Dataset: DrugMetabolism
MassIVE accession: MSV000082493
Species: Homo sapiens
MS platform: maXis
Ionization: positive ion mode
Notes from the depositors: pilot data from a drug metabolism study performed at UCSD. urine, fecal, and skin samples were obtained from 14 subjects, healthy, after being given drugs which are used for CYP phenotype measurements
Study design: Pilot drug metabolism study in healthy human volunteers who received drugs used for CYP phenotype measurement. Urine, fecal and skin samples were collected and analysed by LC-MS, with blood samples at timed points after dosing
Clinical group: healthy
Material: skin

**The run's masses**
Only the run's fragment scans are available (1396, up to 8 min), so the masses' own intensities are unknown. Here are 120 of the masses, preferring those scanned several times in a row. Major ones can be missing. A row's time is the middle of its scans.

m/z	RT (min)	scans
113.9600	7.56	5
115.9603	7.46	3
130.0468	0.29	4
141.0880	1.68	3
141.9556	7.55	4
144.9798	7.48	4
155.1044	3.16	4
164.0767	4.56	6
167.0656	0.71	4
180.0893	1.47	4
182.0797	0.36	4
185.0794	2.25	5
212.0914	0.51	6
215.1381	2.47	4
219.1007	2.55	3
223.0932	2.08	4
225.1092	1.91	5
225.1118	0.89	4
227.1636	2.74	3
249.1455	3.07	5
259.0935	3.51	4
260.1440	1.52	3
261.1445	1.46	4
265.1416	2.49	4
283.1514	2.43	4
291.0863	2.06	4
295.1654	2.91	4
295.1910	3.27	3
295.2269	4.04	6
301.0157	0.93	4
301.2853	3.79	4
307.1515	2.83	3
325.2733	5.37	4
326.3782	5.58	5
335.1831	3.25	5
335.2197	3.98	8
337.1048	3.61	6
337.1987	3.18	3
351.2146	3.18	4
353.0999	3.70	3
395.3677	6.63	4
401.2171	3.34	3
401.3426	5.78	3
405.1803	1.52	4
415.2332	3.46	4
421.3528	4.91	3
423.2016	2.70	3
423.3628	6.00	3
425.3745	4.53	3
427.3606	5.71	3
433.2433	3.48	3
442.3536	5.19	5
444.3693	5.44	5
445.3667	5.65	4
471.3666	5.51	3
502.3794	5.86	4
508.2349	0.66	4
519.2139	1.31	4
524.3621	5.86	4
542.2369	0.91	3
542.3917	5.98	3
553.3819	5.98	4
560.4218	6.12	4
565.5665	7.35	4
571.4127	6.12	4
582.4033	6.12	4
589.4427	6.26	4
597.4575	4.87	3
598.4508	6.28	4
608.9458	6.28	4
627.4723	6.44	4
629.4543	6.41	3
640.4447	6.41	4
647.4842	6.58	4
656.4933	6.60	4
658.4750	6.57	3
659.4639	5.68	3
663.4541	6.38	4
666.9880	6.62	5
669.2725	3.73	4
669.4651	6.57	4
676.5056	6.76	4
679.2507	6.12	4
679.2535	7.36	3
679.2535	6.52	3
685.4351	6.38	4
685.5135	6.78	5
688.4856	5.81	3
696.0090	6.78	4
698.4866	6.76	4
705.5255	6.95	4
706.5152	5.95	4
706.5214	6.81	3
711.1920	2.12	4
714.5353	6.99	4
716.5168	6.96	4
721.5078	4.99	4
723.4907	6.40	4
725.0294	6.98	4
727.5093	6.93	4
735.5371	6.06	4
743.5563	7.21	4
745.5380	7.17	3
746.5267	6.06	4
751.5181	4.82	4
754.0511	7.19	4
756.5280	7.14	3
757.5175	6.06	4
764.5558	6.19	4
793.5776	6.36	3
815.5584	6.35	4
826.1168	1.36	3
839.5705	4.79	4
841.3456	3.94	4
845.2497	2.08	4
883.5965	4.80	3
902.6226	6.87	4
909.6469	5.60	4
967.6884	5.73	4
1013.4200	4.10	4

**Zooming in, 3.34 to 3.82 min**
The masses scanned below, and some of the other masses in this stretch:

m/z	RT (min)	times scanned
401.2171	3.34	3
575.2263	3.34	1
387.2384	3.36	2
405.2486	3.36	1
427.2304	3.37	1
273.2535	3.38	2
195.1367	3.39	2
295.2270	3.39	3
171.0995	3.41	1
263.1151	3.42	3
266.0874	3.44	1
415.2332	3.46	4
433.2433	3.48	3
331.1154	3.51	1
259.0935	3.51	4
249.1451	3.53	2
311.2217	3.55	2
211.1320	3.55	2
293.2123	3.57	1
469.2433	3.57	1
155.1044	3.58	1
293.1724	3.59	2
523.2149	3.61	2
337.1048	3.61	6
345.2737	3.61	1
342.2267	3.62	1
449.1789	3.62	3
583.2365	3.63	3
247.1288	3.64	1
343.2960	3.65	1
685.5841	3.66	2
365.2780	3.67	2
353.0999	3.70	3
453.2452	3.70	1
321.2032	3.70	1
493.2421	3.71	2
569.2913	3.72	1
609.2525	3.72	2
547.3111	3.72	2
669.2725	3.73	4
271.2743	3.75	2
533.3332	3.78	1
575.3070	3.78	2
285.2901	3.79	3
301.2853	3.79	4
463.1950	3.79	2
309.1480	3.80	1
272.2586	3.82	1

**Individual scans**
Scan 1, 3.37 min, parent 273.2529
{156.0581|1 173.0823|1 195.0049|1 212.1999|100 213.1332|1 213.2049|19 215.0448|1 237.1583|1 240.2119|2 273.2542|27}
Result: Best ion formula, uncertain: C15H33N2O2+. A better scan would help confirm this. Estimated probability 0.79.
Annotated peaks: 212.1999 C13H26NO+ (C2H7NO lost); 273.2542 C15H33N2O2+ (precursor)

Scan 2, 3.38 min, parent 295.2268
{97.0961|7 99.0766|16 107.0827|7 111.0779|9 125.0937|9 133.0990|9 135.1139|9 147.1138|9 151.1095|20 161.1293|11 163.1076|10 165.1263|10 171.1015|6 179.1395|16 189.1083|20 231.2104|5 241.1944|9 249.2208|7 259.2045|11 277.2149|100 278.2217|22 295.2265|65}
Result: Composition C18H31O3+; not identified further. Estimated probability 1.00.
Annotated peaks: 133.0990 C10H13+ (C8H18O3 lost); 151.1095 C10H15O+ (C8H16O2 lost); 165.1263 C11H17O+ (C7H14O2 lost); 171.1015 C9H15O3+ (C9H16 lost); 231.2104 C17H27+ (CH2O2 + H2O lost); 241.1944 C18H25+ (3 H2O lost); 249.2208 C17H29O+ (CH2O2 lost); 259.2045 C18H27O+ (2 H2O lost); 277.2149 C18H29O2+ (H2O lost); 295.2265 C18H31O3+ (precursor)

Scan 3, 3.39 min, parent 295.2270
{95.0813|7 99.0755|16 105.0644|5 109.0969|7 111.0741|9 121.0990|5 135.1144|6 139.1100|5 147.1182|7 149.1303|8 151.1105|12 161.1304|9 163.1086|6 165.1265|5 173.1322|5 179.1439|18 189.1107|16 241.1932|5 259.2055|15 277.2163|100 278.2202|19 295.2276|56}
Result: Composition C18H31O3+; not identified further. Estimated probability 1.00.
Annotated peaks: 121.0990 C9H13+ (C9H18O3 lost); 139.1100 C9H15O+ (C9H16O2 lost); 149.1303 C11H17+ (C7H14O3 lost); 151.1105 C10H15O+ (C8H16O2 lost); 161.1304 C12H17+ (C6H14O3 lost); 165.1265 C11H17O+ (C7H14O2 lost); 179.1439 C12H19O+ (C6H12O2 lost); 241.1932 C18H25+ (3 H2O lost); 259.2055 C18H27O+ (2 H2O lost); 277.2163 C18H29O2+ (H2O lost); 295.2276 C18H31O3+ (precursor)

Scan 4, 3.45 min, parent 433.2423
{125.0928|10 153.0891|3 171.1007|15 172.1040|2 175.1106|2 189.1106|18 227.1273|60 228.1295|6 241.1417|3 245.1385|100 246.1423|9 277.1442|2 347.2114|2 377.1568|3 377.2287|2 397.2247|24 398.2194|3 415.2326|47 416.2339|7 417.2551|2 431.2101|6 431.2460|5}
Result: Best ion formula, uncertain: C21H37O9+.
Annotated peaks: 171.1007 C9H15O3+; 189.1106 C9H17O4+; 227.1273 C12H19O4+; 245.1385 C12H21O5+ (C9H16O4 lost); 415.2326 C21H35O8+ (H2O lost)

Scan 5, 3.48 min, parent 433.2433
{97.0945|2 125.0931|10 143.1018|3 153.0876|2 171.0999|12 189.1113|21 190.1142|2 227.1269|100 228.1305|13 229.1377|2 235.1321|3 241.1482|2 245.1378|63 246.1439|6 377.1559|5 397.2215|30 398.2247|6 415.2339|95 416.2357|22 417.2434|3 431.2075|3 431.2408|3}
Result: Best ion formula, uncertain: C21H37O9+.
Annotated peaks: 171.0999 C9H15O3+; 189.1113 C9H17O4+; 227.1269 C12H19O4+; 245.1378 C12H21O5+ (C9H16O4 lost); 397.2215 C21H33O7+ (2 H2O lost); 415.2339 C21H35O8+ (H2O lost)

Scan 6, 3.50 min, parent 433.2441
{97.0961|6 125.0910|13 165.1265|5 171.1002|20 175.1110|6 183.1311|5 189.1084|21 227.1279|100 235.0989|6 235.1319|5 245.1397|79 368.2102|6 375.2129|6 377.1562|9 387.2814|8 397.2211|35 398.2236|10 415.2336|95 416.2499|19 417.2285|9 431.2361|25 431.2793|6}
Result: Best ion formula, uncertain: C21H37O9+.
Annotated peaks: 165.1265 C11H17O+; 171.1002 C9H15O3+; 175.1110 C12H15O+; 227.1279 C12H19O4+; 235.1319 C14H19O3+; 245.1397 C12H21O5+ (C9H16O4 lost); 397.2211 C21H33O7+ (2 H2O lost); 415.2336 C21H35O8+ (H2O lost)

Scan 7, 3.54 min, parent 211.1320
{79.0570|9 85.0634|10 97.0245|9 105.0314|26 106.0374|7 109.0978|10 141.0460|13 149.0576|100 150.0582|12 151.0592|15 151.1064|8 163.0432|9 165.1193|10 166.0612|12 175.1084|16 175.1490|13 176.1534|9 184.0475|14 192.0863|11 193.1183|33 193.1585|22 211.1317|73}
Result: Composition C12H19O3+; not identified further. A better scan would help confirm this.

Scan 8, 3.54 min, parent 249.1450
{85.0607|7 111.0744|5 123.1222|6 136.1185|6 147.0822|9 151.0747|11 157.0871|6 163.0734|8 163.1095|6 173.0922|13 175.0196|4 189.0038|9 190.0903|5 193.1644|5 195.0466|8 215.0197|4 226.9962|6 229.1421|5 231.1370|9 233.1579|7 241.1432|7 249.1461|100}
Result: Composition C13H22NaO3+; not identified further. This ion alone may not settle the call.

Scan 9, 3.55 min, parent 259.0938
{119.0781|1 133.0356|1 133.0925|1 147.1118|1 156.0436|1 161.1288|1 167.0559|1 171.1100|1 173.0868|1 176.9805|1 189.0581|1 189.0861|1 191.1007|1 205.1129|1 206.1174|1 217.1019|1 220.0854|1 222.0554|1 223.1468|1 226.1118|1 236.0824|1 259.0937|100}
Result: Best ion formula, uncertain: C13H16NaO4+. A better scan would help confirm this.

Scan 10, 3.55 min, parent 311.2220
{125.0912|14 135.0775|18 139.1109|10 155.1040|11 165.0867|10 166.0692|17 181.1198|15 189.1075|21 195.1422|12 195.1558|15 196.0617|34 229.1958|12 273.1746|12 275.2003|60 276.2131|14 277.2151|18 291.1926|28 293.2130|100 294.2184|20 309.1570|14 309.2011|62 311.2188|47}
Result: Best ion formula, uncertain: C18H31O4+.

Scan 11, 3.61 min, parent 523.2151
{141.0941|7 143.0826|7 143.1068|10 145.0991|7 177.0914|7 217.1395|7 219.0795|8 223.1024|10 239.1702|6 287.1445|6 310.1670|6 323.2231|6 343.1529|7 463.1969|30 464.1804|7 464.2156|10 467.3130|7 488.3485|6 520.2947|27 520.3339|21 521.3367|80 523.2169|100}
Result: Best ion formula, uncertain: C24H36NaO11+. A better scan would help confirm this.

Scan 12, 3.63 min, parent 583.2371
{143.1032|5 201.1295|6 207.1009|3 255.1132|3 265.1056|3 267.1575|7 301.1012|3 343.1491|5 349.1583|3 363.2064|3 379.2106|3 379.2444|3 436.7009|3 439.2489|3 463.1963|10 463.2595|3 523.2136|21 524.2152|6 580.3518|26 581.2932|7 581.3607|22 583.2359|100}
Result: Best ion formula, uncertain: C26H40NaO13+. A better scan would help confirm this.

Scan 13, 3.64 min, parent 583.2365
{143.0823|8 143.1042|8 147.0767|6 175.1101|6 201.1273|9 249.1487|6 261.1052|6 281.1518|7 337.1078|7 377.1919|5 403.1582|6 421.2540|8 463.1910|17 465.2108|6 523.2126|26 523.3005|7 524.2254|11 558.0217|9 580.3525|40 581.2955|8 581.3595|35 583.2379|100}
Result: Best ion formula, uncertain: C26H40NaO13+. A better scan would help confirm this.

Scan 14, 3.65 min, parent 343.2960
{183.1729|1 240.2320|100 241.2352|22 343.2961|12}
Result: Composition C19H39N2O3+; not identified further. Estimated probability 1.00. Class: Carboxylic acids and derivatives.
Annotated peaks: 240.2320 C15H30NO+ (C4H9NO2 lost); 343.2961 C19H39N2O3+ (precursor)

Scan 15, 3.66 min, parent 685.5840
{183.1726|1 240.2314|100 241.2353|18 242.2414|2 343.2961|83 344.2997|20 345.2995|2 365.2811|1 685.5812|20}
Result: Composition C38H77N4O6+; not identified further. Estimated probability 0.97.
Annotated peaks: 240.2314 C15H30NO+; 685.5812 C38H77N4O6+ (precursor)

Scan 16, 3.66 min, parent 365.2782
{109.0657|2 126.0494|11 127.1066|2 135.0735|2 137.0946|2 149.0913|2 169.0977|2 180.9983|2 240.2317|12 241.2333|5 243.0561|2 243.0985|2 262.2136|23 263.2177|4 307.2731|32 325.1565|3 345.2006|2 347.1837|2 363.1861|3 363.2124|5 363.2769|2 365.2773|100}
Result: Tentatively Lauramidopropyl betaine, CCCCCCCCCCCC(=O)NCCC[N+](C)(C)CC(=O)[O-] or a related isomer (C19H38N2O3, [M+Na]+). Estimated probability 0.58.
Annotated peaks: 109.0657 C7H9O+; 149.0913 C5H13N2O3+; 240.2317 C15H30NO+ (C4H8NNaO2 lost); 365.2773 C19H38N2NaO3+ (precursor)

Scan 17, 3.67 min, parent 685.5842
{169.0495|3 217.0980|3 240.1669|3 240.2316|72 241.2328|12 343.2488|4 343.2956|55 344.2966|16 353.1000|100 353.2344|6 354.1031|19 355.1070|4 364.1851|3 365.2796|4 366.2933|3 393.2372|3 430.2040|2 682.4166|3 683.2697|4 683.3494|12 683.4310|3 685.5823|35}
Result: Elutes with scan 16, and together they fit one molecule, C19H38N2O3, as [M+Na]+ there and [2M+H]+ here. So this ion is probably C38H77N4O6+.

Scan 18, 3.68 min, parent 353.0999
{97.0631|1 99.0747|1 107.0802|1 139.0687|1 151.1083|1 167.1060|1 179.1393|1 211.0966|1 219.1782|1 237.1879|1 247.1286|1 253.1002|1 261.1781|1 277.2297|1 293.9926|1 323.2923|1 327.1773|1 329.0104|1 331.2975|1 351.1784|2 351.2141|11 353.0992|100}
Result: Composition C18H18NaO6+; not identified further. This ion alone may not settle the call.

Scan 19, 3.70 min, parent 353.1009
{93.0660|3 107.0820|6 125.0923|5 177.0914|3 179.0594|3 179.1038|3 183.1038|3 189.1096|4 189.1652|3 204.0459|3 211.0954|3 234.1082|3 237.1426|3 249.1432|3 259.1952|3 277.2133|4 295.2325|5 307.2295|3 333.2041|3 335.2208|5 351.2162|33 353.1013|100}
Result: Composition C18H18NaO6+; not identified further. This ion alone may not settle the call.

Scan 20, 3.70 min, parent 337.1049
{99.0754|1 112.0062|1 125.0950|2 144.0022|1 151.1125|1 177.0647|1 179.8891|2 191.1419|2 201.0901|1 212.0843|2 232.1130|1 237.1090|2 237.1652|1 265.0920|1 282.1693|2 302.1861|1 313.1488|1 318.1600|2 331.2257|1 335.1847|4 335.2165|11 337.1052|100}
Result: By mass alone: 151.1125 C10H15O+. Formula: undetermined. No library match.

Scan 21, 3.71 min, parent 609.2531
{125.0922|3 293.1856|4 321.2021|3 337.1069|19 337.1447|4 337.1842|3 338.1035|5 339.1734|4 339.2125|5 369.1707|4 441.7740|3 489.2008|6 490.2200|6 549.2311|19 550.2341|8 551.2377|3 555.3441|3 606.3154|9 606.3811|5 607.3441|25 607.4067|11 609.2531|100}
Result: Best ion formula, uncertain: C28H42NaO13+. A better scan would help confirm this. Estimated probability 0.80.
Annotated peaks: 125.0922 C6H14NaO+; 337.1069 C11H22NaO10+; 337.1842 C15H29O8+; 339.1734 C16H28NaO6+; 369.1707 C15H29O10+; 609.2531 C28H42NaO13+ (precursor)

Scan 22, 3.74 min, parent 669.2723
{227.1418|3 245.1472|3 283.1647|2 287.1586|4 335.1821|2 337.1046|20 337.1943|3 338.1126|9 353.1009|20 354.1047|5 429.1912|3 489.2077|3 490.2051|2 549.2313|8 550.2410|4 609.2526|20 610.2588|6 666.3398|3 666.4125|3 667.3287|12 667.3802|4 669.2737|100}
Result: Neutral losses: C2H4O2 to 609.2526, C6H12O6 to 489.2077. Formula: undetermined. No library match.

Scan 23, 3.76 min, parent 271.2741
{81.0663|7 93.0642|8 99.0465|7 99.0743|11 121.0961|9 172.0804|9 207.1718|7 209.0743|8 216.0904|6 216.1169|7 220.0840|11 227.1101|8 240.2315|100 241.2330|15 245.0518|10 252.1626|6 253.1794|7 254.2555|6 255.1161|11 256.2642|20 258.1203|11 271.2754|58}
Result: Best ion formula, uncertain: C16H35N2O+. Estimated probability 0.57.
Candidates for C16H34N2O [M+H]+, with the chance of each: N-[3-(methylamino)propyl]dodecanamide, CCCCCCCCCCCC(=O)NCCCNC (9%); N-methyl-N-[2-(methylamino)ethyl]dodecanamide, CCCCCCCCCCCC(=O)N(C)CCNC (4%); not listed (87%)
Annotated peaks: 240.2315 C15H30NO+ (CH5N lost); 271.2754 C16H35N2O+ (precursor)

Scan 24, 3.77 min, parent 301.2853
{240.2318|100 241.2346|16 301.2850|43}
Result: Tentatively lauramidopropyl dimethylamine oxide, CCCCCCCCCCCC(=O)NCCC[N+](C)(C)[O-] or a related isomer (C17H36N2O2, [M+H]+). Estimated probability 0.65.
Annotated peaks: 240.2318 C15H30NO+ (C2H7NO lost); 301.2850 C17H37N2O2+ (precursor)

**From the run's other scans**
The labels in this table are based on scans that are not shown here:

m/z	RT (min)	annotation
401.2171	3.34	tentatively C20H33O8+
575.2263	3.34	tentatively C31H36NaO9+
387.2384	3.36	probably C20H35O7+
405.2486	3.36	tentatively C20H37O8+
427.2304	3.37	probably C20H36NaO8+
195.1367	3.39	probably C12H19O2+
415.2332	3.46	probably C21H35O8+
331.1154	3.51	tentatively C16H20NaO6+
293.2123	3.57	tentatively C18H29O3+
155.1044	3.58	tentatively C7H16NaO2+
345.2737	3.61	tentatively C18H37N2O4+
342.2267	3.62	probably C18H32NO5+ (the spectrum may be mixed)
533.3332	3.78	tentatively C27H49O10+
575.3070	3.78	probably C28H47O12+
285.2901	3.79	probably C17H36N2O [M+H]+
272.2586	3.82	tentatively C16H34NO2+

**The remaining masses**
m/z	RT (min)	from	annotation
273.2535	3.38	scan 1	tentatively C15H33N2O2+
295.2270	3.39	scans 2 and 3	C18H31O3+
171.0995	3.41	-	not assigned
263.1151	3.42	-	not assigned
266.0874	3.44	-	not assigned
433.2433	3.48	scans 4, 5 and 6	tentatively C21H37O9+
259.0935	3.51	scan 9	tentatively C13H16NaO4+
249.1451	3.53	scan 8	probably C13H22NaO3+
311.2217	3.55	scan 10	tentatively C18H31O4+
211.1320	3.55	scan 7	probably C12H19O3+
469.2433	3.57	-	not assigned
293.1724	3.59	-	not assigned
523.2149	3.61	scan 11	tentatively C24H36NaO11+
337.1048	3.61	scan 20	not assigned
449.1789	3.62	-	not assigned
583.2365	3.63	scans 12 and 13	tentatively C26H40NaO13+
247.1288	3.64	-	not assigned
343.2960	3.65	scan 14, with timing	probably [M+H]+ of the molecule that gives 365.2780 (tentatively Lauramidopropyl betaine or an isomer), usually a lab contaminant
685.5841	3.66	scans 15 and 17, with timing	probably [2M+H]+ of the molecule that gives 365.2780 (tentatively Lauramidopropyl betaine or an isomer), usually a lab contaminant
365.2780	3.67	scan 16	tentatively Lauramidopropyl betaine or an isomer, C19H38N2O3 [M+Na]+, usually a lab contaminant
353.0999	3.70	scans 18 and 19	probably C18H18NaO6+
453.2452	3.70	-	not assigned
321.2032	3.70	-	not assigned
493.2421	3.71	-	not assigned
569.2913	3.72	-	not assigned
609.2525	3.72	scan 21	tentatively C28H42NaO13+
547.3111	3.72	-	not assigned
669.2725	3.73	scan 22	not assigned
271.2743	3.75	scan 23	tentatively C16H35N2O+
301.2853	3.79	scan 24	tentatively lauramidopropyl dimethylamine oxide or an isomer, C17H36N2O2 [M+H]+, usually a lab contaminant
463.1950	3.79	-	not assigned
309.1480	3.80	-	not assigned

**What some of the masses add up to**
- At 3.67 min, 3 masses probably come from one molecule, tentatively Lauramidopropyl betaine or an isomer (C19H38N2O3), usually a lab contaminant: 365.2780 [M+Na]+, 343.2960 [M+H]+ and 685.5841 [2M+H]+.